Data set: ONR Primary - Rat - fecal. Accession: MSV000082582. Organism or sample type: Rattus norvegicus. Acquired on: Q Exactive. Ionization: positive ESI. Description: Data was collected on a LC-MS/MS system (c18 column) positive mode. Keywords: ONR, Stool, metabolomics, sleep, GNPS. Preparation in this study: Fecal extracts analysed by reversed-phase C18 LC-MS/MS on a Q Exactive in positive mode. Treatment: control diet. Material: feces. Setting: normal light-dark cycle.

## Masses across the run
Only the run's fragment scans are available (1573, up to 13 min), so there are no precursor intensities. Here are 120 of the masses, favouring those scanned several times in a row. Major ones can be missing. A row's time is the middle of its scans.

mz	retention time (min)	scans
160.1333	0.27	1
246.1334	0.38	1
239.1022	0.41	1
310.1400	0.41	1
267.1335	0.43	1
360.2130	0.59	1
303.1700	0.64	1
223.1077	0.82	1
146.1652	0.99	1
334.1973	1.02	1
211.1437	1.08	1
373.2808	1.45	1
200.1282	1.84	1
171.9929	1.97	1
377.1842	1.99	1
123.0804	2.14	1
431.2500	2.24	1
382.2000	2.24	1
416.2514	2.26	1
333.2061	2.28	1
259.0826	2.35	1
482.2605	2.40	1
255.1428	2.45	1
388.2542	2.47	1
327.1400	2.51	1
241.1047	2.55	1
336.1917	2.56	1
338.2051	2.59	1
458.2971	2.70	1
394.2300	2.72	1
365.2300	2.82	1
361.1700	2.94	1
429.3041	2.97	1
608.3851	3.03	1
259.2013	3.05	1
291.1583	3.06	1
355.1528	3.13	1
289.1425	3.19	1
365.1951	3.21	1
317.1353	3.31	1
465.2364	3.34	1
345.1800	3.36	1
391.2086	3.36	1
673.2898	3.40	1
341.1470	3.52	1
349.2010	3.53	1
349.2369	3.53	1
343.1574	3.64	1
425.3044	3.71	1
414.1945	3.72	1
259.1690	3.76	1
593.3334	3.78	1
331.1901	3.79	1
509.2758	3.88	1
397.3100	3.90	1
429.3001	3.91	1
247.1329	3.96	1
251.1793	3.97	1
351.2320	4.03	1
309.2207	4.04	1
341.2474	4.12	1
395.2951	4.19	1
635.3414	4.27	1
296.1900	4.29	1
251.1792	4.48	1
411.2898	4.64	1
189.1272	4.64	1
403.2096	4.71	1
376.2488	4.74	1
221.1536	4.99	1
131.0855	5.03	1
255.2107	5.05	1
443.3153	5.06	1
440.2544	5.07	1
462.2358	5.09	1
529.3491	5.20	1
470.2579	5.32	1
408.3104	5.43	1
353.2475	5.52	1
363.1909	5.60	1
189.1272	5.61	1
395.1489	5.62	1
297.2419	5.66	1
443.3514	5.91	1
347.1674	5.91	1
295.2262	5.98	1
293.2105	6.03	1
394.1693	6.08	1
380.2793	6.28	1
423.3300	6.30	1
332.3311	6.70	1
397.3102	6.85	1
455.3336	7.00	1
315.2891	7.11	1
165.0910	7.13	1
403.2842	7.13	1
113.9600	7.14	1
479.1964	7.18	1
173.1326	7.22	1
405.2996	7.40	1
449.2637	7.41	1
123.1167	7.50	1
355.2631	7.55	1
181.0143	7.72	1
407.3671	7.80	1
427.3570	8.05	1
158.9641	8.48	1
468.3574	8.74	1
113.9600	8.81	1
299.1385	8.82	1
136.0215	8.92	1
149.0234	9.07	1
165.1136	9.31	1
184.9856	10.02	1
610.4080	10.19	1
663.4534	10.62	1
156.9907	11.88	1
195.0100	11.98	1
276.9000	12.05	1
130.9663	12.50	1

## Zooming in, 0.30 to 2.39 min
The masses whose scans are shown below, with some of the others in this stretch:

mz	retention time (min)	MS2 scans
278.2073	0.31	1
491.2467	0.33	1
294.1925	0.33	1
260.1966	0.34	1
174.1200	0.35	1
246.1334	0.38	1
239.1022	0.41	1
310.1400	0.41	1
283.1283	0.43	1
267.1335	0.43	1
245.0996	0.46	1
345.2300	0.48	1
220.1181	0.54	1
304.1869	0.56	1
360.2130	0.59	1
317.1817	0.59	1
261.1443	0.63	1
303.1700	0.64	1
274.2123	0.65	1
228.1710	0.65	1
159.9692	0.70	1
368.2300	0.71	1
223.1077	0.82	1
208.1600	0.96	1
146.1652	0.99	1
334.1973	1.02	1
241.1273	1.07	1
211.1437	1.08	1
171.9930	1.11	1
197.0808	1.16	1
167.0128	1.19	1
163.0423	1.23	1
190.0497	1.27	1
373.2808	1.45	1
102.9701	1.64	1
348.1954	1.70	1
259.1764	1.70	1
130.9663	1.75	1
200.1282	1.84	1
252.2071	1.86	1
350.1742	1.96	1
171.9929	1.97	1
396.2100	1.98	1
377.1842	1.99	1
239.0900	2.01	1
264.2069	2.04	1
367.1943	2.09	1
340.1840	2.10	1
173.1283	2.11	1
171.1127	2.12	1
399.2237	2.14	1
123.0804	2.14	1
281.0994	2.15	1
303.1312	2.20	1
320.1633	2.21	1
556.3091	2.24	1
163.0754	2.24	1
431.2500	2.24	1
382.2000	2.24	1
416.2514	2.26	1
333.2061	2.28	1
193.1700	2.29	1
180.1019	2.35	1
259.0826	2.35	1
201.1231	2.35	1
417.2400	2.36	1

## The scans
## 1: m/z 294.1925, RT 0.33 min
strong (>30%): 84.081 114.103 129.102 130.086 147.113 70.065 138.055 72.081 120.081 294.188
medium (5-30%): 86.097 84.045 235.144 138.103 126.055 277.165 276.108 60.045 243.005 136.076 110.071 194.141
Ion formula probably C14H24N5O2+.
Assigned peaks:
60.045 C2H6NO+
70.065 C4H8N+
72.081 C4H10N+
84.045 C4H6NO+
84.081 C5H10N+
86.097 C5H12N+
110.071 C5H8N3+ (loss of C9H16N2O2)
114.103 C5H12N3+ (loss of C9H12N2O2)
120.081 C8H10N+ (loss of C6H14N4O2)
126.055 C6H8NO2+ (loss of C8H16N4)
129.102 C6H13N2O+ (loss of C8H11N3O)
130.086 C6H12NO2+ (loss of C8H12N4)
136.076 C8H10NO+ (loss of C6H14N4O)
138.055 C7H8NO2+ (loss of C7H16N4)
138.103 C7H12N3+ (loss of C7H12N2O2)
147.113 C6H15N2O2+ (loss of C8H9N3)
194.141 C9H16N5+ (loss of C5H8O2)
235.144 C13H19N2O2+ (loss of CH5N3)

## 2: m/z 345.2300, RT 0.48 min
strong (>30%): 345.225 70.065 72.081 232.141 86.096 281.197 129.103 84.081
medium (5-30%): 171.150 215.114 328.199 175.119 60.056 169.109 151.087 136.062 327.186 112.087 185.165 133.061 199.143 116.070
Fragments with one fitting formula: 171.150 C9H19N2O+, 169.109 C7H13N4O+, 151.087 C8H11N2O+, 136.062 C5H6N5+, 129.103 C6H13N2O+, 116.070 C5H10NO2+, 112.087 C5H10N3+, 86.096 C5H12N+, 84.081 C5H10N+, 72.081 C4H10N+, 70.065 C4H8N+. Commonly read as 136.062 (protonated adenine), 86.096 (leucine or isoleucine immonium), 84.081 (lysine or pipecolate immonium), though other structures fit. No formula scored well. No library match.

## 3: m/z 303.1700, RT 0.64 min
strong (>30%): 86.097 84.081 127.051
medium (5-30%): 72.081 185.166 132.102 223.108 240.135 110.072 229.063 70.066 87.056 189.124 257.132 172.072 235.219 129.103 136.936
Ion formula probably C17H23N2O3+. The call may need more than this one scan.
Assigned peaks:
70.066 C4H8N+
72.081 C4H10N+
84.081 C5H10N+
86.097 C5H12N+
87.056 C3H7N2O+
127.051 C5H7N2O2+ (loss of C12H16O)
129.103 C6H13N2O+ (loss of C11H10O2)
132.102 C6H14NO2+ (loss of C11H9NO)
189.124 C8H17N2O3+ (loss of C9H6)
223.108 C11H15N2O3+ (loss of C6H8)

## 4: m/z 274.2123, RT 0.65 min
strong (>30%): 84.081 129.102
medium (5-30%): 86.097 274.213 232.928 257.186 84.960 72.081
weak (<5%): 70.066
Ion C13H28N3O3+, likely [M+H]+ of C13H27N3O3; structure open.
Assigned peaks:
70.066 C4H8N+
72.081 C4H10N+
84.081 C5H10N+ (loss of C8H18N2O3)
86.097 C5H12N+ (loss of C8H16N2O3)
129.102 C6H13N2O+ (loss of C7H15NO2)
257.186 C13H25N2O3+ (loss of NH3)
274.213 C13H28N3O3+ (precursor)

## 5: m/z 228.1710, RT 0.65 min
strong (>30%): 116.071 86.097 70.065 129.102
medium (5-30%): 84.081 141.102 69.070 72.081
Ion formula probably C11H22N3O2+.
Assigned peaks:
69.070 C5H9+ (loss of C6H13N3O2)
70.065 C4H8N+ (loss of C7H14N2O2)
72.081 C4H10N+ (loss of C7H12N2O2)
84.081 C5H10N+ (loss of C6H12N2O2)
86.097 C5H12N+ (loss of C6H10N2O2)
116.071 C5H10NO2+ (loss of C6H12N2)
129.102 C6H13N2O+ (loss of C5H9NO)
141.102 C7H13N2O+ (loss of C4H9NO)

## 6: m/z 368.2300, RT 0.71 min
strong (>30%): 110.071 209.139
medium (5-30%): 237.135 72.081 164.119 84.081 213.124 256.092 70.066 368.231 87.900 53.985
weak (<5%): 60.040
Ion C17H30N5O4+, likely [M+H]+ of C17H29N5O4; structure open.
Structure candidates for C17H29N5O4 [M+H]+, most likely first:
CCC(C)C(NC(=O)C(NC(=O)C(N)Cc1cnc[nH]1)C(C)C)C(=O)O, p=17%
CC(C)CC(NC(=O)C(NC(=O)C(N)Cc1cnc[nH]1)C(C)C)C(=O)O, p=6%
other, p=77%
Assigned peaks:
70.066 C4H8N+
72.081 C4H10N+
84.081 C5H10N+
110.071 C5H8N3+
164.119 C9H14N3+
209.139 C10H17N4O+ (loss of C7H13NO3)
213.124 C10H17N2O3+ (loss of C7H13N3O)
237.135 C11H17N4O2+ (loss of C6H13NO2)
368.231 C17H30N5O4+ (precursor)

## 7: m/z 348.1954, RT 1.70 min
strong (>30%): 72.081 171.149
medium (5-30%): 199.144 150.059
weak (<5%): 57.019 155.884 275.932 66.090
Tentatively Val-Val-Met, CSCCC(NC(=O)C(NC(=O)C(N)C(C)C)C(C)C)C(=O)O or a related isomer (C15H29N3O4S, [M+H]+).
Assigned peaks:
72.081 C4H10N+
150.059 C5H12NO2S+ (loss of C10H18N2O2)
171.149 C9H19N2O+ (loss of C6H11NO3S)
199.144 C10H19N2O2+ (loss of C5H11NO2S)

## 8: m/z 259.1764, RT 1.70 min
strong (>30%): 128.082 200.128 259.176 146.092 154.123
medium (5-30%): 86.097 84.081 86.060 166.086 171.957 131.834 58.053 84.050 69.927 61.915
Ion C11H23N4O3+, likely [M+H]+ of C11H22N4O3; structure open. Class: Carboxylic acids and derivatives.
Assigned peaks:
84.081 C5H10N+ (loss of C6H13N3O3)
86.060 C4H8NO+ (loss of C7H15N3O2)
86.097 C5H12N+ (loss of C6H11N3O3)
128.082 C5H10N3O+ (loss of C6H13NO2)
146.092 C5H12N3O2+ (loss of C6H11NO)
154.123 C9H16NO+ (loss of C2H7N3O2)
166.086 C9H12NO2+
200.128 C10H18NO3+ (loss of CH5N3)
259.176 C11H23N4O3+ (precursor)

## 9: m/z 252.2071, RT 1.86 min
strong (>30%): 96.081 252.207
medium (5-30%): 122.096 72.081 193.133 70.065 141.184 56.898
Ion formula probably C14H26N3O+.
Structure candidates for C14H25N3O [M+H]+, most likely first:
1-propyl-3-(((2R,4S,8R)-8-vinylquinuclidin-2-yl)methyl)urea, C=CC1CN2CCC1CC2CNC(=O)NCCC, p=11%
Cc1ccc(C)n1NC(=O)CN(C(C)C)C(C)C, p=3%
C=CC1CN2CCC1CC2CNC(=O)NC(C)C, p=3%
other, p=83%
Assigned peaks:
70.065 C4H8N+ (loss of C10H18N2O)
72.081 C4H10N+ (loss of C10H16N2O)
96.081 C6H10N+ (loss of C8H16N2O)
122.096 C8H12N+ (loss of C6H14N2O)
193.133 C11H17N2O+ (loss of C3H9N)
252.207 C14H26N3O+ (precursor)

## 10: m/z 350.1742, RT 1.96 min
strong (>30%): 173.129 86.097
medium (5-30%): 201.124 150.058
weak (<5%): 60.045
Ion C14H28N3O5S+, likely [M+H]+ of C14H27N3O5S; structure open. Class: Carboxylic acids and derivatives.
Structure candidates for C14H27N3O5S [M+H]+, most likely first:
Ser-Ile-Met, CCC(C)C(NC(=O)C(N)CO)C(=O)NC(CCSC)C(=O)O, p=11%
Ser-Leu-Met, CSCCC(NC(=O)C(CC(C)C)NC(=O)C(N)CO)C(=O)O, p=6%
other, p=83%
Assigned peaks:
60.045 C2H6NO+
86.097 C5H12N+
150.058 C5H12NO2S+
173.129 C8H17N2O2+ (loss of C6H11NO3S)
201.124 C9H17N2O3+ (loss of C5H11NO2S)

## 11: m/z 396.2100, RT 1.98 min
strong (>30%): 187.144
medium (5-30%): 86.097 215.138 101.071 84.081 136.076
Fragments with one fitting formula: 136.076 C8H10NO+, 101.071 C4H9N2O+, 86.097 C5H12N+, 84.081 C5H10N+. No formula scored well. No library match.

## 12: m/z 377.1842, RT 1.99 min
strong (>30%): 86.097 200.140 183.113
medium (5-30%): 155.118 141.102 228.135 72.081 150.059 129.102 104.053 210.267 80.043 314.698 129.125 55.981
Tentatively Ile-Asn-Met, CCC(C)C(N)C(=O)NC(CC(N)=O)C(=O)NC(CCSC)C(=O)O or a related isomer (C15H28N4O5S, [M+H]+).
Assigned peaks:
72.081 C4H10N+
86.097 C5H12N+
104.053 C4H10NS+
129.102 C6H13N2O+
141.102 C7H13N2O+
150.059 C5H12NO2S+
155.118 C8H15N2O+
183.113 C9H15N2O2+ (loss of C6H14N2O3S)
200.140 C9H18N3O2+ (loss of C6H11NO3S)
228.135 C10H18N3O3+ (loss of C5H11NO2S)

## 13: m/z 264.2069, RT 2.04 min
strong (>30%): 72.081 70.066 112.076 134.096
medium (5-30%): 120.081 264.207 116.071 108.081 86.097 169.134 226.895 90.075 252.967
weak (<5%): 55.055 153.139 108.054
Ion formula C15H26N3O+; adduct and structure open.
Assigned peaks:
55.055 C4H7+
70.066 C4H8N+ (loss of C11H18N2O)
72.081 C4H10N+ (loss of C11H16N2O)
86.097 C5H12N+ (loss of C10H14N2O)
108.081 C7H10N+ (loss of C8H16N2O)
112.076 C6H10NO+ (loss of C9H16N2)
120.081 C8H10N+ (loss of C7H16N2O)
134.096 C9H12N+ (loss of C6H14N2O)
153.139 C9H17N2+ (loss of C6H9NO)
169.134 C9H17N2O+ (loss of C6H9N)
264.207 C15H26N3O+ (precursor)

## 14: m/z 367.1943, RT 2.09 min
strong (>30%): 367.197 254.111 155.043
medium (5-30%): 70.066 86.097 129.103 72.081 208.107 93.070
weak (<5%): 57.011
Ion C15H28N4NaO5+, likely [M+Na]+ of C15H28N4O5; structure open.
Assigned peaks:
70.066 C4H8N+
72.081 C4H10N+
86.097 C5H12N+
93.070 C7H9+
129.103 C6H13N2O+
155.043 C4H8N2NaO3+
208.107 C8H15N3NaO2+ (loss of C7H13NO3)
254.111 C9H17N3NaO4+ (loss of C6H11NO)
367.197 C15H28N4NaO5+ (precursor)

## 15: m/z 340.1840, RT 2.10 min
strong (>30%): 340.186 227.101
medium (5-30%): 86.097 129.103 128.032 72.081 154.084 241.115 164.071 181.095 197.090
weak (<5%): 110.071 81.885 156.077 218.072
Ion formula probably C14H27N3NaO5+.
Assigned peaks:
72.081 C4H10N+
86.097 C5H12N+
110.071 C5H8N3+
128.032 C3H7NNaO3+
129.103 C6H13N2O+
154.084 C6H13NNaO2+ (loss of C8H14N2O3)
156.077 C6H10N3O2+ (loss of C8H17NaO3)
164.071 C9H10NO2+
181.095 C7H14N2NaO2+ (loss of C7H13NO3)
197.090 C7H14N2NaO3+ (loss of C7H13NO2)
227.101 C8H16N2NaO4+ (loss of C6H11NO)
340.186 C14H27N3NaO5+ (precursor)

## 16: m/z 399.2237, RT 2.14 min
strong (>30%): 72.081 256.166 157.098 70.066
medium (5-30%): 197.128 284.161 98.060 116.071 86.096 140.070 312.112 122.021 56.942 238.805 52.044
Ion C18H31N4O6+, likely [M+H]+ of C18H30N4O6; structure open.
Assigned peaks:
70.066 C4H8N+
72.081 C4H10N+
86.096 C5H12N+
98.060 C5H8NO+
116.071 C5H10NO2+
140.070 C7H10NO2+
157.098 C7H13N2O2+
197.128 C10H17N2O2+
256.166 C12H22N3O3+ (loss of C6H9NO3)
284.161 C13H22N3O4+ (loss of C5H9NO2)

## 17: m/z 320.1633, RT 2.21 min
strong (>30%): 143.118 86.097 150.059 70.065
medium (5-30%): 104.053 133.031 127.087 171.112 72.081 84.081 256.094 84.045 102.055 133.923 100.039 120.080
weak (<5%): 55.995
Ion formula probably C16H22N3O4+.
Structure candidates for C16H21N3O4 [M+H]+, most likely first:
Pro-Gly-Phe, O=C(CNC(=O)C1CCCN1)NC(Cc1ccccc1)C(=O)O, p=13%
Phe-Pro-Gly, NC(Cc1ccccc1)C(=O)N1CCCC1C(=O)NCC(=O)O, p=8%
Gly-Pro-Phe, NCC(=O)N1CCCC1C(=O)NC(Cc1ccccc1)C(=O)O, p=6%
other, p=73%
Assigned peaks:
70.065 C4H8N+
72.081 C4H10N+
84.045 C4H6NO+
84.081 C5H10N+
86.097 C5H12N+
100.039 C4H6NO2+
102.055 C4H8NO2+
120.080 C8H10N+
127.087 C6H11N2O+ (loss of C10H11NO3)
143.118 C7H15N2O+ (loss of C9H7NO3)
171.112 C8H15N2O2+ (loss of C8H7NO2)

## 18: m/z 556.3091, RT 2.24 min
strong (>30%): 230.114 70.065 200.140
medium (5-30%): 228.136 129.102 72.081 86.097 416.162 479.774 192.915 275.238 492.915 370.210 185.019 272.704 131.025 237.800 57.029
Ion C24H42N7O8+, likely [M+H]+ of C24H41N7O8; structure open.
Structure candidates for C24H41N7O8 [M+H]+, most likely first:
CCC(C)C(NC(=O)C(N)CC(N)=O)C(=O)NC(C(=O)N1CCCC1C(=O)NC(CC(N)=O)C(=O)O)C(C)C (in silico), p=12%
CC(C)CC(NC(=O)C(N)CC(N)=O)C(=O)NC(C(=O)N1CCCC1C(=O)NC(CC(N)=O)C(=O)O)C(C)C (in silico), p=3%
other, p=85%
Assigned peaks:
70.065 C4H8N+
72.081 C4H10N+
86.097 C5H12N+
129.102 C6H13N2O+
185.019 C6H5N2O5+
200.140 C9H18N3O2+
230.114 C9H16N3O4+
275.238 C19H31O+
370.210 C16H28N5O5+ (loss of C8H14N2O3)

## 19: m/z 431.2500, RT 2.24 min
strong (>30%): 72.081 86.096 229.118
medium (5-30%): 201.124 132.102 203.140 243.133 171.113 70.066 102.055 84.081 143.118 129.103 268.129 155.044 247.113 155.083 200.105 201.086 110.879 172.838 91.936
Ion C19H35N4O7+, likely [M+H]+ of C19H34N4O7; structure open.
Assigned peaks:
70.066 C4H8N+
72.081 C4H10N+
84.081 C5H10N+
86.096 C5H12N+
102.055 C4H8NO2+
129.103 C6H13N2O+
132.102 C6H14NO2+
143.118 C7H15N2O+
155.083 C7H11N2O2+
171.113 C8H15N2O2+
201.086 C8H13N2O4+
201.124 C9H17N2O3+
203.140 C9H19N2O3+
229.118 C10H17N2O4+
243.133 C11H19N2O4+ (loss of C8H16N2O3)
268.129 C12H18N3O4+ (loss of C7H17NO3)

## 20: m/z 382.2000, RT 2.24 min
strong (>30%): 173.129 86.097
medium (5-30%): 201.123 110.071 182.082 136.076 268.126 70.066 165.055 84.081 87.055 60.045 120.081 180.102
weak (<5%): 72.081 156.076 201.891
Fragments with one fitting formula: 173.129 C8H17N2O2+, 136.076 C8H10NO+, 120.081 C8H10N+, 110.071 C5H8N3+, 87.055 C3H7N2O+, 86.097 C5H12N+, 84.081 C5H10N+, 70.066 C4H8N+, 60.045 C2H6NO+. Commonly read as 110.071 (histidine immonium), 86.097 (leucine or isoleucine immonium), though other structures fit. No formula scored well. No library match.

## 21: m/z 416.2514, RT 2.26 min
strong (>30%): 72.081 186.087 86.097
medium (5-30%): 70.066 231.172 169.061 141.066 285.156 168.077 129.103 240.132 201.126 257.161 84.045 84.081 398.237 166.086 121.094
Ion C18H34N5O6+, likely [M+H]+ of C18H33N5O6; structure open.
Assigned peaks:
70.066 C4H8N+
72.081 C4H10N+
84.045 C4H6NO+
84.081 C5H10N+
86.097 C5H12N+
129.103 C6H13N2O+
141.066 C6H9N2O2+
166.086 C9H12NO2+
168.077 C7H10N3O2+
169.061 C7H9N2O3+
186.087 C7H12N3O3+
257.161 C11H21N4O3+ (loss of C7H13NO3)
285.156 C12H21N4O4+ (loss of C6H13NO2)

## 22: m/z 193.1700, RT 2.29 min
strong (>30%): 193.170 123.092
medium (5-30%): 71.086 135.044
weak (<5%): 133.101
Ion formula probably C12H21N2+.
Assigned peaks:
71.086 C5H11+ (loss of C7H10N2)
123.092 C7H11N2+ (loss of C5H10)
133.101 C10H13+ (loss of C2H8N2)
193.170 C12H21N2+ (precursor)

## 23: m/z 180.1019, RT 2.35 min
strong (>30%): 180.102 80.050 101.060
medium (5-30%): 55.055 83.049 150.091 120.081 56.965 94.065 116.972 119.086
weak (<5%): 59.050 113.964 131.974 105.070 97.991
Ion formula C10H14NO2+; adduct and structure open.
Assigned peaks:
55.055 C4H7+ (loss of C6H7NO2)
59.050 C3H7O+ (loss of C7H7NO)
80.050 C5H6N+ (loss of C5H8O2)
83.049 C5H7O+ (loss of C5H7NO)
94.065 C6H8N+ (loss of C4H6O2)
101.060 C5H9O2+ (loss of C5H5N)
105.070 C8H9+ (loss of C2H5NO2)
119.086 C9H11+ (loss of CH3NO2)
120.081 C8H10N+ (loss of C2H4O2)
150.091 C9H12NO+ (loss of CH2O)
180.102 C10H14NO2+ (precursor)

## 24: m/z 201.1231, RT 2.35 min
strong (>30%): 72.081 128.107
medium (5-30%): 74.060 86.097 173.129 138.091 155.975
Ion formula C9H17N2O3+; adduct and structure open.
Structure candidates for C9H16N2O3 [M+H]+, most likely first:
3-[(1R)-1-hydroxyethyl]-6-propan-2-ylpiperazine-2,5-dione, CC(C)C1NC(=O)C(C(C)O)NC1=O, p=18%
other, p=82%
Assigned peaks:
72.081 C4H10N+ (loss of C5H7NO3)
74.060 C3H8NO+ (loss of C6H9NO2)
86.097 C5H12N+ (loss of C4H5NO3)
128.107 C7H14NO+ (loss of C2H3NO2)
138.091 C8H12NO+ (loss of CH5NO2)
173.129 C8H17N2O2+ (loss of CO)

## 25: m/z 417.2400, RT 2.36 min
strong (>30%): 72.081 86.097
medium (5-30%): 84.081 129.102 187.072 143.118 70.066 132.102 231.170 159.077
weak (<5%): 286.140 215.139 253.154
Fragments with one fitting formula: 143.118 C7H15N2O+, 132.102 C6H14NO2+, 129.102 C6H13N2O+, 86.097 C5H12N+, 84.081 C5H10N+, 72.081 C4H10N+, 70.066 C4H8N+. Commonly read as 86.097 (leucine or isoleucine immonium), though other structures fit. No formula scored well. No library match.

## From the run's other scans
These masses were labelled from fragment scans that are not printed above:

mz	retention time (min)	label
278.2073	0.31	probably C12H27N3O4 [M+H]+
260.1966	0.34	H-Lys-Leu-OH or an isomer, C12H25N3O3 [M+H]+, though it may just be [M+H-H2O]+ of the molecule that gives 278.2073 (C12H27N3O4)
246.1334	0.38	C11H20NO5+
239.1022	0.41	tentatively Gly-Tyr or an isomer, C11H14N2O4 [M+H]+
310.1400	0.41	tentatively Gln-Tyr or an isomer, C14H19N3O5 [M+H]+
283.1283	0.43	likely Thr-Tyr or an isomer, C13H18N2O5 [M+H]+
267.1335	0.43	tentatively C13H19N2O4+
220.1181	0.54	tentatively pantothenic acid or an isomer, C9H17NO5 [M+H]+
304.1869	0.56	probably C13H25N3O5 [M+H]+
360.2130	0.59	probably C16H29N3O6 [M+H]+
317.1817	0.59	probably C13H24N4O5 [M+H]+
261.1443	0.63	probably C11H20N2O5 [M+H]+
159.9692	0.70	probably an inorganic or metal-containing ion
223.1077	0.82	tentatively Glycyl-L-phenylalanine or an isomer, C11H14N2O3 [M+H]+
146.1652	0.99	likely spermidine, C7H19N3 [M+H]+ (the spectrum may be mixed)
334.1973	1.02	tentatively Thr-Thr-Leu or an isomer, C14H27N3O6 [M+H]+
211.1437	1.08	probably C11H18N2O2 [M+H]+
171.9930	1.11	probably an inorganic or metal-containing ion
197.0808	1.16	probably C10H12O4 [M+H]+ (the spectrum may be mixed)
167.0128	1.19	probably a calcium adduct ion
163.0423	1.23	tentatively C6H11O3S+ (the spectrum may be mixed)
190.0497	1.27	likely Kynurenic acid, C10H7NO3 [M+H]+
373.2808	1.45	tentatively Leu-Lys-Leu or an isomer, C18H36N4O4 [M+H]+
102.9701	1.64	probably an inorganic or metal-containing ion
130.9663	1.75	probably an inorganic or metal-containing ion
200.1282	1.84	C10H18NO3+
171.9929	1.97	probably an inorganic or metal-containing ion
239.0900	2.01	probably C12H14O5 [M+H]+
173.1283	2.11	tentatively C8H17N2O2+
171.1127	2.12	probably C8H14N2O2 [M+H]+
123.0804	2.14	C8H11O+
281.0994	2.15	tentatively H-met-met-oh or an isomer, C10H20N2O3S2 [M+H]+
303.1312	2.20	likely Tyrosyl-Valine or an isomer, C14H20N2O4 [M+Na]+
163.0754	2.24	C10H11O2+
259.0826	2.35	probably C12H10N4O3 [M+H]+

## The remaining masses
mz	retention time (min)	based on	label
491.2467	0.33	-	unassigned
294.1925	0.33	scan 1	tentatively C14H24N5O2+
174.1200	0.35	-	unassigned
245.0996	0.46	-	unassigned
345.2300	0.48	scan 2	unassigned
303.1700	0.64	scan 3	tentatively C17H23N2O3+
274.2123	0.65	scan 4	probably C13H27N3O3 [M+H]+
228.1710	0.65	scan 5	tentatively C11H22N3O2+
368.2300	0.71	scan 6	probably C17H29N5O4 [M+H]+
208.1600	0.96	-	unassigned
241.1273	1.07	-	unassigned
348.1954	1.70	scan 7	tentatively Val-Val-Met or an isomer, C15H29N3O4S [M+H]+
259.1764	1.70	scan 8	probably C11H22N4O3 [M+H]+
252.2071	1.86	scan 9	tentatively C14H26N3O+
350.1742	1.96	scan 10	probably C14H27N3O5S [M+H]+
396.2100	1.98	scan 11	unassigned
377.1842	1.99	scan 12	tentatively Ile-Asn-Met or an isomer, C15H28N4O5S [M+H]+
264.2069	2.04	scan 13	C15H26N3O+
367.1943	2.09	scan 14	probably C15H28N4O5 [M+Na]+
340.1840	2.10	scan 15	tentatively C14H27N3NaO5+
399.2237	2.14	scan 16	probably C18H30N4O6 [M+H]+
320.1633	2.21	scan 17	tentatively C16H22N3O4+
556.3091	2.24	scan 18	probably C24H41N7O8 [M+H]+
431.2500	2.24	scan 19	probably C19H34N4O7 [M+H]+
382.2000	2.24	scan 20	unassigned
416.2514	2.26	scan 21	probably C18H33N5O6 [M+H]+
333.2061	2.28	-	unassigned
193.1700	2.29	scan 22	tentatively C12H21N2+
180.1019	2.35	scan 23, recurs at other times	C10H14NO2+ (perhaps background, or a peak's tail)
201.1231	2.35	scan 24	C9H17N2O3+
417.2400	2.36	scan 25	unassigned